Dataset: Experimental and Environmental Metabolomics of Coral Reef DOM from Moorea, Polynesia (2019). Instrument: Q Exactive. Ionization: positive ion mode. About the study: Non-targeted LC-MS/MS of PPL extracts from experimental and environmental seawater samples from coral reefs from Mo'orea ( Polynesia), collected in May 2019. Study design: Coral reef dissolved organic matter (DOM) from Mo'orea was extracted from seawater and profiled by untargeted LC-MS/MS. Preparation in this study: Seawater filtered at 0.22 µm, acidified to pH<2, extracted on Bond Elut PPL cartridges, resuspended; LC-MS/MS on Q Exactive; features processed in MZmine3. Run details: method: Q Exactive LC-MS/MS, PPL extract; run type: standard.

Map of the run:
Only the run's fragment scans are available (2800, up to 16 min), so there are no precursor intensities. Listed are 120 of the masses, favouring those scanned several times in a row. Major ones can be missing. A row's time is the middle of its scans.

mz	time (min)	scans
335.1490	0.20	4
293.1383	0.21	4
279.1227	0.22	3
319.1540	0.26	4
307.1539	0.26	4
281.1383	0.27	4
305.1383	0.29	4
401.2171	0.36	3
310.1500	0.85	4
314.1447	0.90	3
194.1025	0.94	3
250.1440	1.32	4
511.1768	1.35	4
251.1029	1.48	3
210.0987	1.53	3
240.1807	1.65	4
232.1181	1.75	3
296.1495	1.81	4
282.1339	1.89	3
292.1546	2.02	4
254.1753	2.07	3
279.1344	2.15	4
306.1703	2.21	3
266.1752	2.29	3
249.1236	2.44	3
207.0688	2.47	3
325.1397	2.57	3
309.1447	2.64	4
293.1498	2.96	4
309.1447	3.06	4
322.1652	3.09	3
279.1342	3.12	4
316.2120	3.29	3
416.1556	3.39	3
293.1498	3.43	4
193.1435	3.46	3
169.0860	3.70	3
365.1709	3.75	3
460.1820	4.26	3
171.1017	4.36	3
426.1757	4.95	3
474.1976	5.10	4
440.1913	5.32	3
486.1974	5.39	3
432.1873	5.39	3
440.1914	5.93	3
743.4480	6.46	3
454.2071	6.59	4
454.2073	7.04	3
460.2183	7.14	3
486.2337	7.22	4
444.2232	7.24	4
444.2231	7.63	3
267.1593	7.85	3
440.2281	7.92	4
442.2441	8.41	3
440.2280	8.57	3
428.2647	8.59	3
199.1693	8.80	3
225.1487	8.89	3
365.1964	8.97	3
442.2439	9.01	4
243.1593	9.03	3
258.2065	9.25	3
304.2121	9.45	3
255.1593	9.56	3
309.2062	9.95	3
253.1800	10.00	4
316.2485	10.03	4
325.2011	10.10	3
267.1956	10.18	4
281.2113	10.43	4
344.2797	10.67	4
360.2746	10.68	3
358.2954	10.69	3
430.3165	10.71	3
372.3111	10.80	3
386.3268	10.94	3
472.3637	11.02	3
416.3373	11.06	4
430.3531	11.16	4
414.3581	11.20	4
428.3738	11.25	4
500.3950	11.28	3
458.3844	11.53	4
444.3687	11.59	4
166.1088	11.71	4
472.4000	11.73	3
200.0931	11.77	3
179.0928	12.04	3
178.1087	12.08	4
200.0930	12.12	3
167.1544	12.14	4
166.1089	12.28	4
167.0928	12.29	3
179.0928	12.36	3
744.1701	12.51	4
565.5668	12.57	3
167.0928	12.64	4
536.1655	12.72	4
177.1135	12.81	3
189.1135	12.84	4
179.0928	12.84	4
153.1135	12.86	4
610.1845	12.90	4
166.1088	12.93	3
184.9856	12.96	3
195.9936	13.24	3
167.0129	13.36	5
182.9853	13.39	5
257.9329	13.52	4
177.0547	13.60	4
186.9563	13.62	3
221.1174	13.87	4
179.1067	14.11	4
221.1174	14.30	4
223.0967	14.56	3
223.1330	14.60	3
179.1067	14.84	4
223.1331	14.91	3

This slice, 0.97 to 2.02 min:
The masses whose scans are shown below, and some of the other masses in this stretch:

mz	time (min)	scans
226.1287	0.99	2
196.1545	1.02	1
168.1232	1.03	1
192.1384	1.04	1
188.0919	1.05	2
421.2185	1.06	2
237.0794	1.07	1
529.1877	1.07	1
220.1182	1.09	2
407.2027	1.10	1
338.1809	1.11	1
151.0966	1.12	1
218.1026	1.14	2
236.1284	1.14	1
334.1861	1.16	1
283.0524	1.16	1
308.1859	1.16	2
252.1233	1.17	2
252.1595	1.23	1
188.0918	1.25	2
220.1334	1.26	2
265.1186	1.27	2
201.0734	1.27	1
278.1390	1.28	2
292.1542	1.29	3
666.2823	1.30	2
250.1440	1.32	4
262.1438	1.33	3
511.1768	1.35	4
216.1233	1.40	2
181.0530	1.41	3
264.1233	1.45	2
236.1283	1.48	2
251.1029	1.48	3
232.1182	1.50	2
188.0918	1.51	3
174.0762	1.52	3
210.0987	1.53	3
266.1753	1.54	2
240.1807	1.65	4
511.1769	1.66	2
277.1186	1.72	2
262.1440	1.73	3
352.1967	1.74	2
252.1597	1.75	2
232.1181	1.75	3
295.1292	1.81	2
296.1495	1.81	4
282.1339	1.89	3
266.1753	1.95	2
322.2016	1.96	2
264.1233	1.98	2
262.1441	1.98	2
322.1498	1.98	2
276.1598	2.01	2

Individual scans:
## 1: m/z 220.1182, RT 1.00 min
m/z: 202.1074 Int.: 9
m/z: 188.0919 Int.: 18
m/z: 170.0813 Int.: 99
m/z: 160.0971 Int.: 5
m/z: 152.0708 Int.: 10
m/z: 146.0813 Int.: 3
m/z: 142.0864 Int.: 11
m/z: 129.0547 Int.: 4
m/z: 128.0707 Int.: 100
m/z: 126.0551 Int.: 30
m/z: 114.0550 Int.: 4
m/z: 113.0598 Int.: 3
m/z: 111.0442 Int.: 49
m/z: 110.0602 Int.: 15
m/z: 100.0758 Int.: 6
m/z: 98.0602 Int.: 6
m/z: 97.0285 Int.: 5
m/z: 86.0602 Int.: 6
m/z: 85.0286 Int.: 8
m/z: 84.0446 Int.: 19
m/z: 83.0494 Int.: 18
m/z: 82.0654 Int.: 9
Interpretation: The ion is C9H18NO5+.
Peak assignments: 82.0654: C5H8N+ | 83.0494: C5H7O+ | 84.0446: C4H6NO+ | 85.0286: C4H5O2+ | 86.0602: C4H8NO+ | 97.0285: C5H5O2+ | 98.0602: C5H8NO+ | 100.0758: C5H10NO+ | 110.0602: C6H8NO+ | 111.0442: C6H7O2+ | 126.0551: C6H8NO2+ | 128.0707: C6H10NO2+ (C3H8O3 lost) | 142.0864: C7H12NO2+ (C2H6O3 lost) | 152.0708: C8H10NO2+ | 160.0971: C7H14NO3+ (C2H4O2 lost) | 170.0813: C8H12NO3+ | 188.0919: C8H14NO4+ (CH4O lost) | 202.1074: C9H16NO4+ (H2O lost)

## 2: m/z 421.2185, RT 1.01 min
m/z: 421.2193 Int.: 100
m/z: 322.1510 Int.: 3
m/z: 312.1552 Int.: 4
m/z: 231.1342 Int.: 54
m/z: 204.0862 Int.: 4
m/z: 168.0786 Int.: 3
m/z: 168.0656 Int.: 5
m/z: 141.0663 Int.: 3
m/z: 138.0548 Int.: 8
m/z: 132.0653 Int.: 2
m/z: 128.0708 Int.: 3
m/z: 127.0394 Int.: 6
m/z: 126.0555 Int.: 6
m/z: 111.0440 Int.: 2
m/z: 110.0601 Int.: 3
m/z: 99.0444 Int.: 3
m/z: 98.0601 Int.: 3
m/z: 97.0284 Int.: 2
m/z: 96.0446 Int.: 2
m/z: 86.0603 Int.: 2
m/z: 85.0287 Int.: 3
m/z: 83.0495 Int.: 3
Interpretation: Candidate ion formulas, none certain: C18H33N2O9+ 0.55. Assuming C18H33N2O9+: assigned ions: 322.1510 C13H24NO8+, 231.1342 C10H19N2O4+, 204.0862 C8H14NO5+, 168.0656 C8H10NO3+, 141.0663 C6H9N2O2+, 138.0548 C7H8NO2+, 132.0653 C5H10NO3+, 128.0708 C6H10NO2+, 127.0394 C6H7O3+, 126.0555 C6H8NO2+, 111.0440 C6H7O2+, 110.0601 C6H8NO+, 99.0444 C5H7O2+, 98.0601 C5H8NO+, 97.0284 C5H5O2+, 96.0446 C5H6NO+, 86.0603 C4H8NO+, 85.0287 C4H5O2+, 83.0495 C5H7O+. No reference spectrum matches.

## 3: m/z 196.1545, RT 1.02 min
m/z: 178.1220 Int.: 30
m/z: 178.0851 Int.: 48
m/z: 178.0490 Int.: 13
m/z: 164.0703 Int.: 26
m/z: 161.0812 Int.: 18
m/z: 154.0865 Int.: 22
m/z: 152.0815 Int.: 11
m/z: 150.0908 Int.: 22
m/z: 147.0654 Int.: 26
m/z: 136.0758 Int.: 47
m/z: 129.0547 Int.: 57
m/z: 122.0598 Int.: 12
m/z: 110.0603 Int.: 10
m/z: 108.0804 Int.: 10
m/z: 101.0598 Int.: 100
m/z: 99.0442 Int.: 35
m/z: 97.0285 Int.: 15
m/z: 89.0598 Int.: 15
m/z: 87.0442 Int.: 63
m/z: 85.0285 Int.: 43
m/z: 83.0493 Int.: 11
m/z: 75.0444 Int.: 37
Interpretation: Best ion formula, uncertain: C8H22NO4+.

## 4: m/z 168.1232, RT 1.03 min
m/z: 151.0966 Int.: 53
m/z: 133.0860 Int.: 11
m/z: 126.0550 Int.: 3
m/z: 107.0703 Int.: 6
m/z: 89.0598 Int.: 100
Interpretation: [M+NH4]+ of C6H14O4, probably Triethylene glycol, OCCOCCOCCO. Likely class: Organooxygen compounds.
Peak assignments: 89.0598: C4H9O2+ from *CCOCCO | 107.0703: C4H11O3+ from *OCCOCCO | 133.0860: C6H13O3+ (H2O + NH3 lost) | 151.0966: C6H15O4+ (NH3 lost)
Ranked candidates for C6H14O4 [M+NH4]+: 0.81 Triethylene glycol, OCCOCCOCCO | 0.19 none of these

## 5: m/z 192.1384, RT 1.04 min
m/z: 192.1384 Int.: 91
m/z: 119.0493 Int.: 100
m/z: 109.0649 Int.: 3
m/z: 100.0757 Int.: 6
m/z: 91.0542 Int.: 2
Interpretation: The ion is C12H18NO+. Likely class: Benzene and substituted derivatives.
Peak assignments: 100.0757: C5H10NO+ (C7H8 lost) | 119.0493: C8H7O+ (C4H11N lost) | 192.1384: C12H18NO+ (precursor)

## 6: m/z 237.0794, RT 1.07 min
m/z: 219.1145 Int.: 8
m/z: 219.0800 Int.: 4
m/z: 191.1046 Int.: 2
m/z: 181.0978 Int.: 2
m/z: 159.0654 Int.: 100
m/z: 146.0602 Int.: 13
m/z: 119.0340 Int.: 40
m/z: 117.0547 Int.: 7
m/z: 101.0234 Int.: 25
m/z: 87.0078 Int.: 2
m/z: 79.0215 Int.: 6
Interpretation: Candidate ion formulas, none certain: C9H17O5S+ 0.71. The first would be C9H16O5S as [M+H]+. Assuming C9H17O5S+: assigned ions: 159.0654 C7H11O4+, 119.0340 C4H7O4+, 117.0547 C5H9O3+, 101.0234 C4H5O3+, 79.0215 C2H7OS+. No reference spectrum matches.

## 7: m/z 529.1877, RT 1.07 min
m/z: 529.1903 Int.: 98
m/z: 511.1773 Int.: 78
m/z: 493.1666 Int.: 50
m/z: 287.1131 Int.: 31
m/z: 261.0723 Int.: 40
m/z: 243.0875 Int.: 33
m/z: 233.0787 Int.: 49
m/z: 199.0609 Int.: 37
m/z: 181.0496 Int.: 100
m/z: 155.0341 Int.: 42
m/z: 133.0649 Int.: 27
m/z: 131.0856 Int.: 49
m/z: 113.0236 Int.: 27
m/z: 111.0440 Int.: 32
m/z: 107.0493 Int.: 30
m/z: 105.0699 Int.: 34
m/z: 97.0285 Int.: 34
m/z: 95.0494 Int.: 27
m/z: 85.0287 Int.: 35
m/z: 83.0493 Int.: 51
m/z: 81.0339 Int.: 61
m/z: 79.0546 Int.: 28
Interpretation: Neutral losses: H2O to 511.1773, 2 H2O to 493.1666. Small ions: 155.0341 C7H7O4+, 131.0856 C10H11+, 113.0236 C5H5O3+, 111.0440 C6H7O2+, 107.0493 C7H7O+, 105.0699 C8H9+, 97.0285 C5H5O2+, 95.0494 C6H7O+, 85.0287 C4H5O2+, 83.0493 C5H7O+, 81.0339 C5H5O+, 79.0546 C6H7+. No formula scored well. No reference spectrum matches.

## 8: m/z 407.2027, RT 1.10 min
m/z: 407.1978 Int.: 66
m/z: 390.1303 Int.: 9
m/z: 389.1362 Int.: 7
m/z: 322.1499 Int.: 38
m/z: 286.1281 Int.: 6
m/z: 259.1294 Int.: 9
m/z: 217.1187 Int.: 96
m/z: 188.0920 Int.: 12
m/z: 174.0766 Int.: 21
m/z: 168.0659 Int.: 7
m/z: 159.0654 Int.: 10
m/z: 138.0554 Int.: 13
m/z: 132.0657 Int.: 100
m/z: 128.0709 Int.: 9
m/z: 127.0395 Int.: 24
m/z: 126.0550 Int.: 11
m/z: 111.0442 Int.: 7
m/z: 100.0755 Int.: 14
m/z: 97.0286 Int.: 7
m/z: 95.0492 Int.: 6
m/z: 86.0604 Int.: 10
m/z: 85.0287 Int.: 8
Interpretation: Candidate ion formulas, none certain: C17H31N2O9+ 0.82. Assuming C17H31N2O9+: assigned ions: 322.1499 C13H24NO8+, 286.1281 C13H20NO6+, 259.1294 C11H19N2O5+, 217.1187 C9H17N2O4+, 188.0920 C8H14NO4+, 174.0766 C7H12NO4+, 168.0659 C8H10NO3+, 159.0654 C7H11O4+, 138.0554 C7H8NO2+, 132.0657 C5H10NO3+, 128.0709 C6H10NO2+, 127.0395 C6H7O3+, 126.0550 C6H8NO2+, 111.0442 C6H7O2+, 100.0755 C5H10NO+, 97.0286 C5H5O2+, 95.0492 C6H7O+, 86.0604 C4H8NO+, 85.0287 C4H5O2+. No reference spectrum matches.

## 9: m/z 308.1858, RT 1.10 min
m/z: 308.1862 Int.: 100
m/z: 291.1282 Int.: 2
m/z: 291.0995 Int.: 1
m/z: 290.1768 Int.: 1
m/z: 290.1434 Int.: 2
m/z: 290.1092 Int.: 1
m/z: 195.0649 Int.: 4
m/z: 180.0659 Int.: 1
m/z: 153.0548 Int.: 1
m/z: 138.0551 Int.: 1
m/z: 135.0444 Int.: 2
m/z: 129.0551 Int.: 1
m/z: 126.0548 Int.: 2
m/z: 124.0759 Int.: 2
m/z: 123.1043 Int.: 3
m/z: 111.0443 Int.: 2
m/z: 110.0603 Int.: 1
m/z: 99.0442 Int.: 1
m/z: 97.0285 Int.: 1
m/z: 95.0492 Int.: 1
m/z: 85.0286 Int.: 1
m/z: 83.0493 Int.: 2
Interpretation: The ion is C17H26NO4+.
Peak assignments: 83.0493: C5H7O+ | 85.0286: C4H5O2+ | 95.0492: C6H7O+ | 97.0285: C5H5O2+ | 99.0442: C5H7O2+ | 110.0603: C6H8NO+ | 111.0443: C6H7O2+ | 124.0759: C7H10NO+ | 126.0548: C6H8NO2+ | 129.0551: C6H9O3+ | 135.0444: C8H7O2+ | 138.0551: C7H8NO2+ | 153.0548: C8H9O3+ | 180.0659: C9H10NO3+ | 195.0649: C10H11O4+ | 308.1862: C17H26NO4+ (precursor)

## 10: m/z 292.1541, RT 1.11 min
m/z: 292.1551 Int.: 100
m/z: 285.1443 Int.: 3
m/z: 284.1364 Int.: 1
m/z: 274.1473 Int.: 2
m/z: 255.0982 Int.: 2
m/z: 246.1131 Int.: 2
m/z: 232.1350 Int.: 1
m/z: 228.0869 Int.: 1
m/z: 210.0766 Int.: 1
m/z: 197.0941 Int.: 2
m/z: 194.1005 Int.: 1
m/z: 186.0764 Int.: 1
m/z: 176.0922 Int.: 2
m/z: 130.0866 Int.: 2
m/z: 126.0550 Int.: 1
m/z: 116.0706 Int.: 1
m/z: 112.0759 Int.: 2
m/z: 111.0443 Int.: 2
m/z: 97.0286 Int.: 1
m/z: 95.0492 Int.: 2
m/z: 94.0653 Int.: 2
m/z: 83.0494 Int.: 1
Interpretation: Best ion formula, uncertain: C16H22NO4+. This scan alone may not settle the call.
Peak assignments: 83.0494: C5H7O+ | 94.0653: C6H8N+ | 95.0492: C6H7O+ | 97.0286: C5H5O2+ | 111.0443: C6H7O2+ | 112.0759: C6H10NO+ | 116.0706: C5H10NO2+ | 126.0550: C6H8NO2+ | 130.0866: C6H12NO2+ | 176.0922: C7H14NO4+ | 186.0764: C8H12NO4+ | 210.0766: C10H12NO4+ (C6H10 lost) | 246.1131: C14H16NO3+ (C2H6O lost) | 292.1551: C16H22NO4+ (precursor)
Ranked candidates for C16H21NO4 [M+H]+: 0.11 4-cyano-4-(3,4-dimethoxyphenyl)-5-methylhexanoic acid, COc1ccc(C(C#N)(CCC(=O)O)C(C)C)cc1OC | 0.89 none of these

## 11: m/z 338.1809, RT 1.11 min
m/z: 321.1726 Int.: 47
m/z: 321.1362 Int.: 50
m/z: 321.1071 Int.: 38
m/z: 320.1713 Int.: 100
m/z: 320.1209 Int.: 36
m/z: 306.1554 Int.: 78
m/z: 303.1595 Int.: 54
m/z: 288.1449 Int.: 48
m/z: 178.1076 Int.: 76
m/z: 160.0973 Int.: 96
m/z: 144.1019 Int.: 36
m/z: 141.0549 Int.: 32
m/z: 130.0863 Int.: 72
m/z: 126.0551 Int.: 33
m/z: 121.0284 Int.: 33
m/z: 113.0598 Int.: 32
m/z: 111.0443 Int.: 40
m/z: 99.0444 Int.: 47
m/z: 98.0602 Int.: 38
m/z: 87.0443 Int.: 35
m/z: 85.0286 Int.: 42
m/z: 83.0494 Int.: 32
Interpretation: Best ion formula, uncertain: C14H28NO8+.
Peak assignments: 83.0494: C5H7O+ | 85.0286: C4H5O2+ | 87.0443: C4H7O2+ | 98.0602: C5H8NO+ | 99.0444: C5H7O2+ | 111.0443: C6H7O2+ | 113.0598: C6H9O2+ | 121.0284: C7H5O2+ | 126.0551: C6H8NO2+ | 130.0863: C6H12NO2+ | 141.0549: C7H9O3+ | 144.1019: C7H14NO2+ | 160.0973: C7H14NO3+ | 178.1076: C7H16NO4+ | 288.1449: C13H22NO6+ | 306.1554: C13H24NO7+ (CH4O lost) | 320.1713: C14H26NO7+ (H2O lost)

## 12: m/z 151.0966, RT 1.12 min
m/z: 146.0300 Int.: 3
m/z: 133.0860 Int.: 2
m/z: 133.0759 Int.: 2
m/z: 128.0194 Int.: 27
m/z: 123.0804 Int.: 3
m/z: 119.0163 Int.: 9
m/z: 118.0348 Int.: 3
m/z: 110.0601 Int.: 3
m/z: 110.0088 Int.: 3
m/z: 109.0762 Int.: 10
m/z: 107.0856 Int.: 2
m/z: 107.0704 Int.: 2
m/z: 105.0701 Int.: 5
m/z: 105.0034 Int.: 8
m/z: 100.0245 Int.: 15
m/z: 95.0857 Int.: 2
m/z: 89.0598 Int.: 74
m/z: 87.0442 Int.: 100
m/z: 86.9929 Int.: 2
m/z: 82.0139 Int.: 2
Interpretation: The ion is C6H15O4+. Likely class: Organooxygen compounds. This scan alone may not settle the call.
Peak assignments: 87.0442: C4H7O2+ | 89.0598: C4H9O2+ (C2H6O2 lost)

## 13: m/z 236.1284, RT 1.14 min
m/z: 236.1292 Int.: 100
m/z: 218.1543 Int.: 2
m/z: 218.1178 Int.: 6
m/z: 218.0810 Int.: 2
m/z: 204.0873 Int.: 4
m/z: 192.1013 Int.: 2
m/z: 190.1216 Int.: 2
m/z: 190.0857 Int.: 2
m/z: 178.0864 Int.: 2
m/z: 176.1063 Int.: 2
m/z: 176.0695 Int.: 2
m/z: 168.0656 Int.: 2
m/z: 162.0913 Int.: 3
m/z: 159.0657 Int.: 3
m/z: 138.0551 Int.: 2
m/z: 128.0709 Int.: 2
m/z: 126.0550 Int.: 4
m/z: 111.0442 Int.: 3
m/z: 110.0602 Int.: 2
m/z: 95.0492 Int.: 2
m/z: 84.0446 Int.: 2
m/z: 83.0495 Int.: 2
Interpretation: Neutral losses: H2O to 218.1178, C2H6O to 190.0857, C2H4O2 to 176.1063, C5H8 to 168.0656. Small ions: 168.0656 C8H10NO3+, 162.0913 C10H12NO+, 138.0551 C7H8NO2+, 128.0709 C6H10NO2+, 126.0550 C6H8NO2+, 111.0442 C6H7O2+, 110.0602 C6H8NO+, 95.0492 C6H7O+, 84.0446 C4H6NO+, 83.0495 C5H7O+. No formula scored well. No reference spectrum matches.

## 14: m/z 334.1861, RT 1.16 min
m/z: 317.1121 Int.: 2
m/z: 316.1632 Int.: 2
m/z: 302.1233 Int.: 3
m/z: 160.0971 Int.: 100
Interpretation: Small ions: 160.0971 C7H14NO3+. Candidate ion formulas, none certain: C15H28NO7+ 0.71. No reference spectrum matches.

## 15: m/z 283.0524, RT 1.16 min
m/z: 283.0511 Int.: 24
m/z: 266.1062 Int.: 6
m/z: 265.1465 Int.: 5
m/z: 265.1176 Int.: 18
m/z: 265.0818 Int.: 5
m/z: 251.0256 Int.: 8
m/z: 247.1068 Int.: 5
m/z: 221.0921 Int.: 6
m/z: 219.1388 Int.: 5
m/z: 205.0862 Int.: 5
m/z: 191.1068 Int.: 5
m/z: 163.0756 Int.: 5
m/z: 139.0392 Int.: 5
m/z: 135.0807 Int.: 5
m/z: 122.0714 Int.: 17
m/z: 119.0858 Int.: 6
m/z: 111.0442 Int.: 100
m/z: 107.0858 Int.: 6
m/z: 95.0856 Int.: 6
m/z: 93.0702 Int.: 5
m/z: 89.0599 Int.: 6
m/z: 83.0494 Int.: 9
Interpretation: Candidate ion formulas, none certain: C17H12ClO2+ 0.54. Assuming C17H12ClO2+: fragment formulas: 251.0256 C16H8ClO+, 111.0442 C6H7O2+, 83.0494 C5H7O+. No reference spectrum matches.

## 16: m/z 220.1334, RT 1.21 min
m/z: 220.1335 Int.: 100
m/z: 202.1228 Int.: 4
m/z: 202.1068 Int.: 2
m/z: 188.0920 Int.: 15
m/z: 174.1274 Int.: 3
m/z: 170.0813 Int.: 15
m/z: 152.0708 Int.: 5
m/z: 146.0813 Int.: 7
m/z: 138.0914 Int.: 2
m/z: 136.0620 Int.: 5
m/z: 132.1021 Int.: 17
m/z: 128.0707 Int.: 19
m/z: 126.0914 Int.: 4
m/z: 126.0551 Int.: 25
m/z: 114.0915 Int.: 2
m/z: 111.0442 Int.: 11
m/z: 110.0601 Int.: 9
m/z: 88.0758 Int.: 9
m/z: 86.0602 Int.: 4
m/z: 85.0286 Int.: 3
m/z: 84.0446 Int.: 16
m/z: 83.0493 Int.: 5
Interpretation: Likely formula C13H17NO2 ([M+H]+, ion C13H18NO2+).
Peak assignments: 83.0493: C5H7O+ | 84.0446: C4H6NO+ | 85.0286: C4H5O2+ | 86.0602: C4H8NO+ | 88.0758: C4H10NO+ | 110.0601: C6H8NO+ | 111.0442: C6H7O2+ | 114.0915: C6H12NO+ | 126.0551: C6H8NO2+ (C7H10 lost) | 126.0914: C7H12NO+ (C6H6O lost) | 128.0707: C6H10NO2+ (C7H8 lost) | 132.1021: C6H14NO2+ (C7H4 lost) | 138.0914: C8H12NO+ (C5H6O lost) | 152.0708: C8H10NO2+ (C5H8 lost) | 174.1274: C12H16N+ (CH2O2 lost) | 202.1228: C13H16NO+ (H2O lost) | 220.1335: C13H18NO2+ (precursor)

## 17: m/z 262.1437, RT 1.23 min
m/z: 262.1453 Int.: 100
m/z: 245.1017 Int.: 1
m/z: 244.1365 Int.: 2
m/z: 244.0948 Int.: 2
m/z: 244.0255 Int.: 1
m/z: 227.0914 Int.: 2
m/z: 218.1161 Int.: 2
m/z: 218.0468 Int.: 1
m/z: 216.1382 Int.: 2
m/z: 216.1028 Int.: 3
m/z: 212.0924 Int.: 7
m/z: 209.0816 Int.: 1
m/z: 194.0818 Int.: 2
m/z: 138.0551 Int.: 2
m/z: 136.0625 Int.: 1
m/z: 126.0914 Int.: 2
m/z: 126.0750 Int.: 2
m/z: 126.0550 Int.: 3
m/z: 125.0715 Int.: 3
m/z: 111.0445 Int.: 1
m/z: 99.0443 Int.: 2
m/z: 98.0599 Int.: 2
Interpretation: Best ion formula, uncertain: C15H20NO3+.
Peak assignments: 98.0599: C5H8NO+ | 99.0443: C5H7O2+ | 111.0445: C6H7O2+ | 126.0550: C6H8NO2+ | 126.0914: C7H12NO+ | 138.0551: C7H8NO2+ | 194.0818: C10H12NO3+ (C5H8 lost) | 216.1028: C13H14NO2+ (C2H6O lost) | 216.1382: C14H18NO+ (CH2O2 lost) | 262.1453: C15H20NO3+ (precursor)

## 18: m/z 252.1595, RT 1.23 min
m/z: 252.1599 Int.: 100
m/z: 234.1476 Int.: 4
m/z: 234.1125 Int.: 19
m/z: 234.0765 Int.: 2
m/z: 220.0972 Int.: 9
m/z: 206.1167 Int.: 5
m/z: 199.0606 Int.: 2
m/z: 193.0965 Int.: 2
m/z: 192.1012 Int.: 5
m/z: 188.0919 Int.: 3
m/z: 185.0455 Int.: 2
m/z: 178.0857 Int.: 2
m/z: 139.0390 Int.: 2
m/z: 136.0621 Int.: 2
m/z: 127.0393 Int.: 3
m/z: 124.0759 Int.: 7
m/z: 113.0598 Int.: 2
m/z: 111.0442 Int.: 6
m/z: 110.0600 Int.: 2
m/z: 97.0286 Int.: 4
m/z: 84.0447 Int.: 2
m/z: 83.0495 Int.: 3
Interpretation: Best ion formula, uncertain: C14H22NO3+.

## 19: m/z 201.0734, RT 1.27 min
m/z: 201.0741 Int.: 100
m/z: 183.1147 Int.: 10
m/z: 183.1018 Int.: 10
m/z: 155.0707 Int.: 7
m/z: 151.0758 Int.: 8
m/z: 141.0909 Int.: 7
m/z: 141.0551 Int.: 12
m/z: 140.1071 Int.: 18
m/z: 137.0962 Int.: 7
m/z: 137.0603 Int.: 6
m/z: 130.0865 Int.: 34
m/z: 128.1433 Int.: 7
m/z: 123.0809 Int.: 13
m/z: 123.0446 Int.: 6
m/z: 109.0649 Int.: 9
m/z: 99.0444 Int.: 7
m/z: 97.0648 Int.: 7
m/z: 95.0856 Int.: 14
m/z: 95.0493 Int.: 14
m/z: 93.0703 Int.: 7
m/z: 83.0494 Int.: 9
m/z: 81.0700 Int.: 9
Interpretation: Best ion formula, uncertain: C7H14NaO5+.

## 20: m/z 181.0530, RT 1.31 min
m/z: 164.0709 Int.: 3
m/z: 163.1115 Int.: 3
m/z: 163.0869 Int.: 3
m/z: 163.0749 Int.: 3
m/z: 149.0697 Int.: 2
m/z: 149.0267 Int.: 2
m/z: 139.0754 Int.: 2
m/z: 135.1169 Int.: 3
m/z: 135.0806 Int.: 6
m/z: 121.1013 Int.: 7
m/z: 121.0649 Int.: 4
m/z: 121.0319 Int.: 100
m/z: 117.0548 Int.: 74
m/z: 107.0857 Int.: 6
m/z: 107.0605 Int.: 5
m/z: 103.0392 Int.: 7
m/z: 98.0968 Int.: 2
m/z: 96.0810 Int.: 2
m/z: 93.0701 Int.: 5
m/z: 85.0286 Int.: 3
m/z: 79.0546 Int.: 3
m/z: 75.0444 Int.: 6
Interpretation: Likely formula C6H12O4S ([M+H]+, ion C6H13O4S+).
Peak assignments: 75.0444: C3H7O2+ | 103.0392: C4H7O3+ (C2H6OS lost) | 117.0548: C5H9O3+ (CH4OS lost) | 121.0319: C4H9O2S+ (C2H4O2 lost)

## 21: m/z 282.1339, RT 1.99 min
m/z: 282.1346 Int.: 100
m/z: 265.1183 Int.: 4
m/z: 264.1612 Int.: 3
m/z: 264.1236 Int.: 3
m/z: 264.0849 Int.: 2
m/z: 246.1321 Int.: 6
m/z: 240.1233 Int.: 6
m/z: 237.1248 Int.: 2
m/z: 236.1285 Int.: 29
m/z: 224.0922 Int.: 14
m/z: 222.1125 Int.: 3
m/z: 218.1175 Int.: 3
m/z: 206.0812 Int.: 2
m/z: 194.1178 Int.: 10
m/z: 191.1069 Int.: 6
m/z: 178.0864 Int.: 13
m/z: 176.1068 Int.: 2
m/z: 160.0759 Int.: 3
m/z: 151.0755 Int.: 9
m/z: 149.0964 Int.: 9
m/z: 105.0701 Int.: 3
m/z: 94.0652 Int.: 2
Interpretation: Likely formula C14H19NO5 ([M+H]+, ion C14H20NO5+). Likely class: Carboxylic acids and derivatives.
Peak assignments: 94.0652: C6H8N+ | 105.0701: C8H9+ | 149.0964: C10H13O+ | 151.0755: C9H11O2+ | 160.0759: C10H10NO+ | 176.1068: C11H14NO+ | 178.0864: C10H12NO2+ | 191.1069: C12H15O2+ (C2H5NO3 lost) | 194.1178: C11H16NO2+ (C3H4O3 lost) | 206.0812: C11H12NO3+ (C3H8O2 lost) | 218.1175: C13H16NO2+ (CH2O2 + H2O lost) | 222.1125: C12H16NO3+ (C2H4O2 lost) | 224.0922: C11H14NO4+ (C3H6O lost) | 236.1285: C13H18NO3+ (CH2O2 lost) | 240.1233: C12H18NO4+ (C2H2O lost) | 264.1236: C14H18NO4+ (H2O lost) | 282.1346: C14H20NO5+ (precursor)
Ranked candidates for C14H19NO5 [M+H]+: 0.22 CC(=O)C=CC=C(C)C1CNC(C(=O)O)C1CC(=O)O (in silico) | 0.78 none of these

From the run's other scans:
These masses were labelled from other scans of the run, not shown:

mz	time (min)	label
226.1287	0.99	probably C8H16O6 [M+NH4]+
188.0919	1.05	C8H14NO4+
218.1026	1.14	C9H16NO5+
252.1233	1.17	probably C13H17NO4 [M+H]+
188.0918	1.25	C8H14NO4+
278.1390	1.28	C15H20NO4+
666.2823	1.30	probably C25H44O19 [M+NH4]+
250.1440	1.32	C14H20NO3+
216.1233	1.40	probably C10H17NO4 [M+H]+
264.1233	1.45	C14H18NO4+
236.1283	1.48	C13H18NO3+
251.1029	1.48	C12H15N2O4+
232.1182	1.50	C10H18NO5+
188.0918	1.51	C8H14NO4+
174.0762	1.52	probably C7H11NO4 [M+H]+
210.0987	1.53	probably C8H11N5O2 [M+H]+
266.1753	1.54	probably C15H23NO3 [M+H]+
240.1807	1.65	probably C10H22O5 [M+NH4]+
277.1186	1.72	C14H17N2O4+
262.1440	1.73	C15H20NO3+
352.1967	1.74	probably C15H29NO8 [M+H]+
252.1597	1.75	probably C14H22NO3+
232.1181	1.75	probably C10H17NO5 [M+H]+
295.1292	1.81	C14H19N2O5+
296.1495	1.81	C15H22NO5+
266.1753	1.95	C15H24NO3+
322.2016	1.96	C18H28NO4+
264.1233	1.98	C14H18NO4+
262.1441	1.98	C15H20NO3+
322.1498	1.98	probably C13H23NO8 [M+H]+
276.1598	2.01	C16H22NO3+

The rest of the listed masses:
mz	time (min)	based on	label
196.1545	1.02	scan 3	tentatively C8H22NO4+
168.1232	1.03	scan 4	likely Triethylene glycol, C6H14O4 [M+NH4]+, usually a lab contaminant
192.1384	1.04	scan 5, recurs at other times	C12H18NO+ (perhaps background, or a peak's tail)
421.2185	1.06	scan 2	not assigned
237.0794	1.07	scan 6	not assigned
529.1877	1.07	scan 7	not assigned
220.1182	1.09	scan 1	C9H18NO5+
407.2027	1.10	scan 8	not assigned
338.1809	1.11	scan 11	tentatively C14H28NO8+
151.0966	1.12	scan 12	probably C6H15O4+
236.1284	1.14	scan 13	not assigned
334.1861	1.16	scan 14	not assigned
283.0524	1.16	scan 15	not assigned
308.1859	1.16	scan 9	C17H26NO4+
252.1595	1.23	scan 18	tentatively C14H22NO3+
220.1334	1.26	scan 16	probably C13H17NO2 [M+H]+
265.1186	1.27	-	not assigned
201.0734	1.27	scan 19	tentatively C7H14NaO5+
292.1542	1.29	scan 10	tentatively C16H22NO4+
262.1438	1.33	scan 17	tentatively C15H20NO3+
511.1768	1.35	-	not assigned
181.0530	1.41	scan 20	probably C6H12O4S [M+H]+
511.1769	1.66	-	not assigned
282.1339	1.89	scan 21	probably C14H19NO5 [M+H]+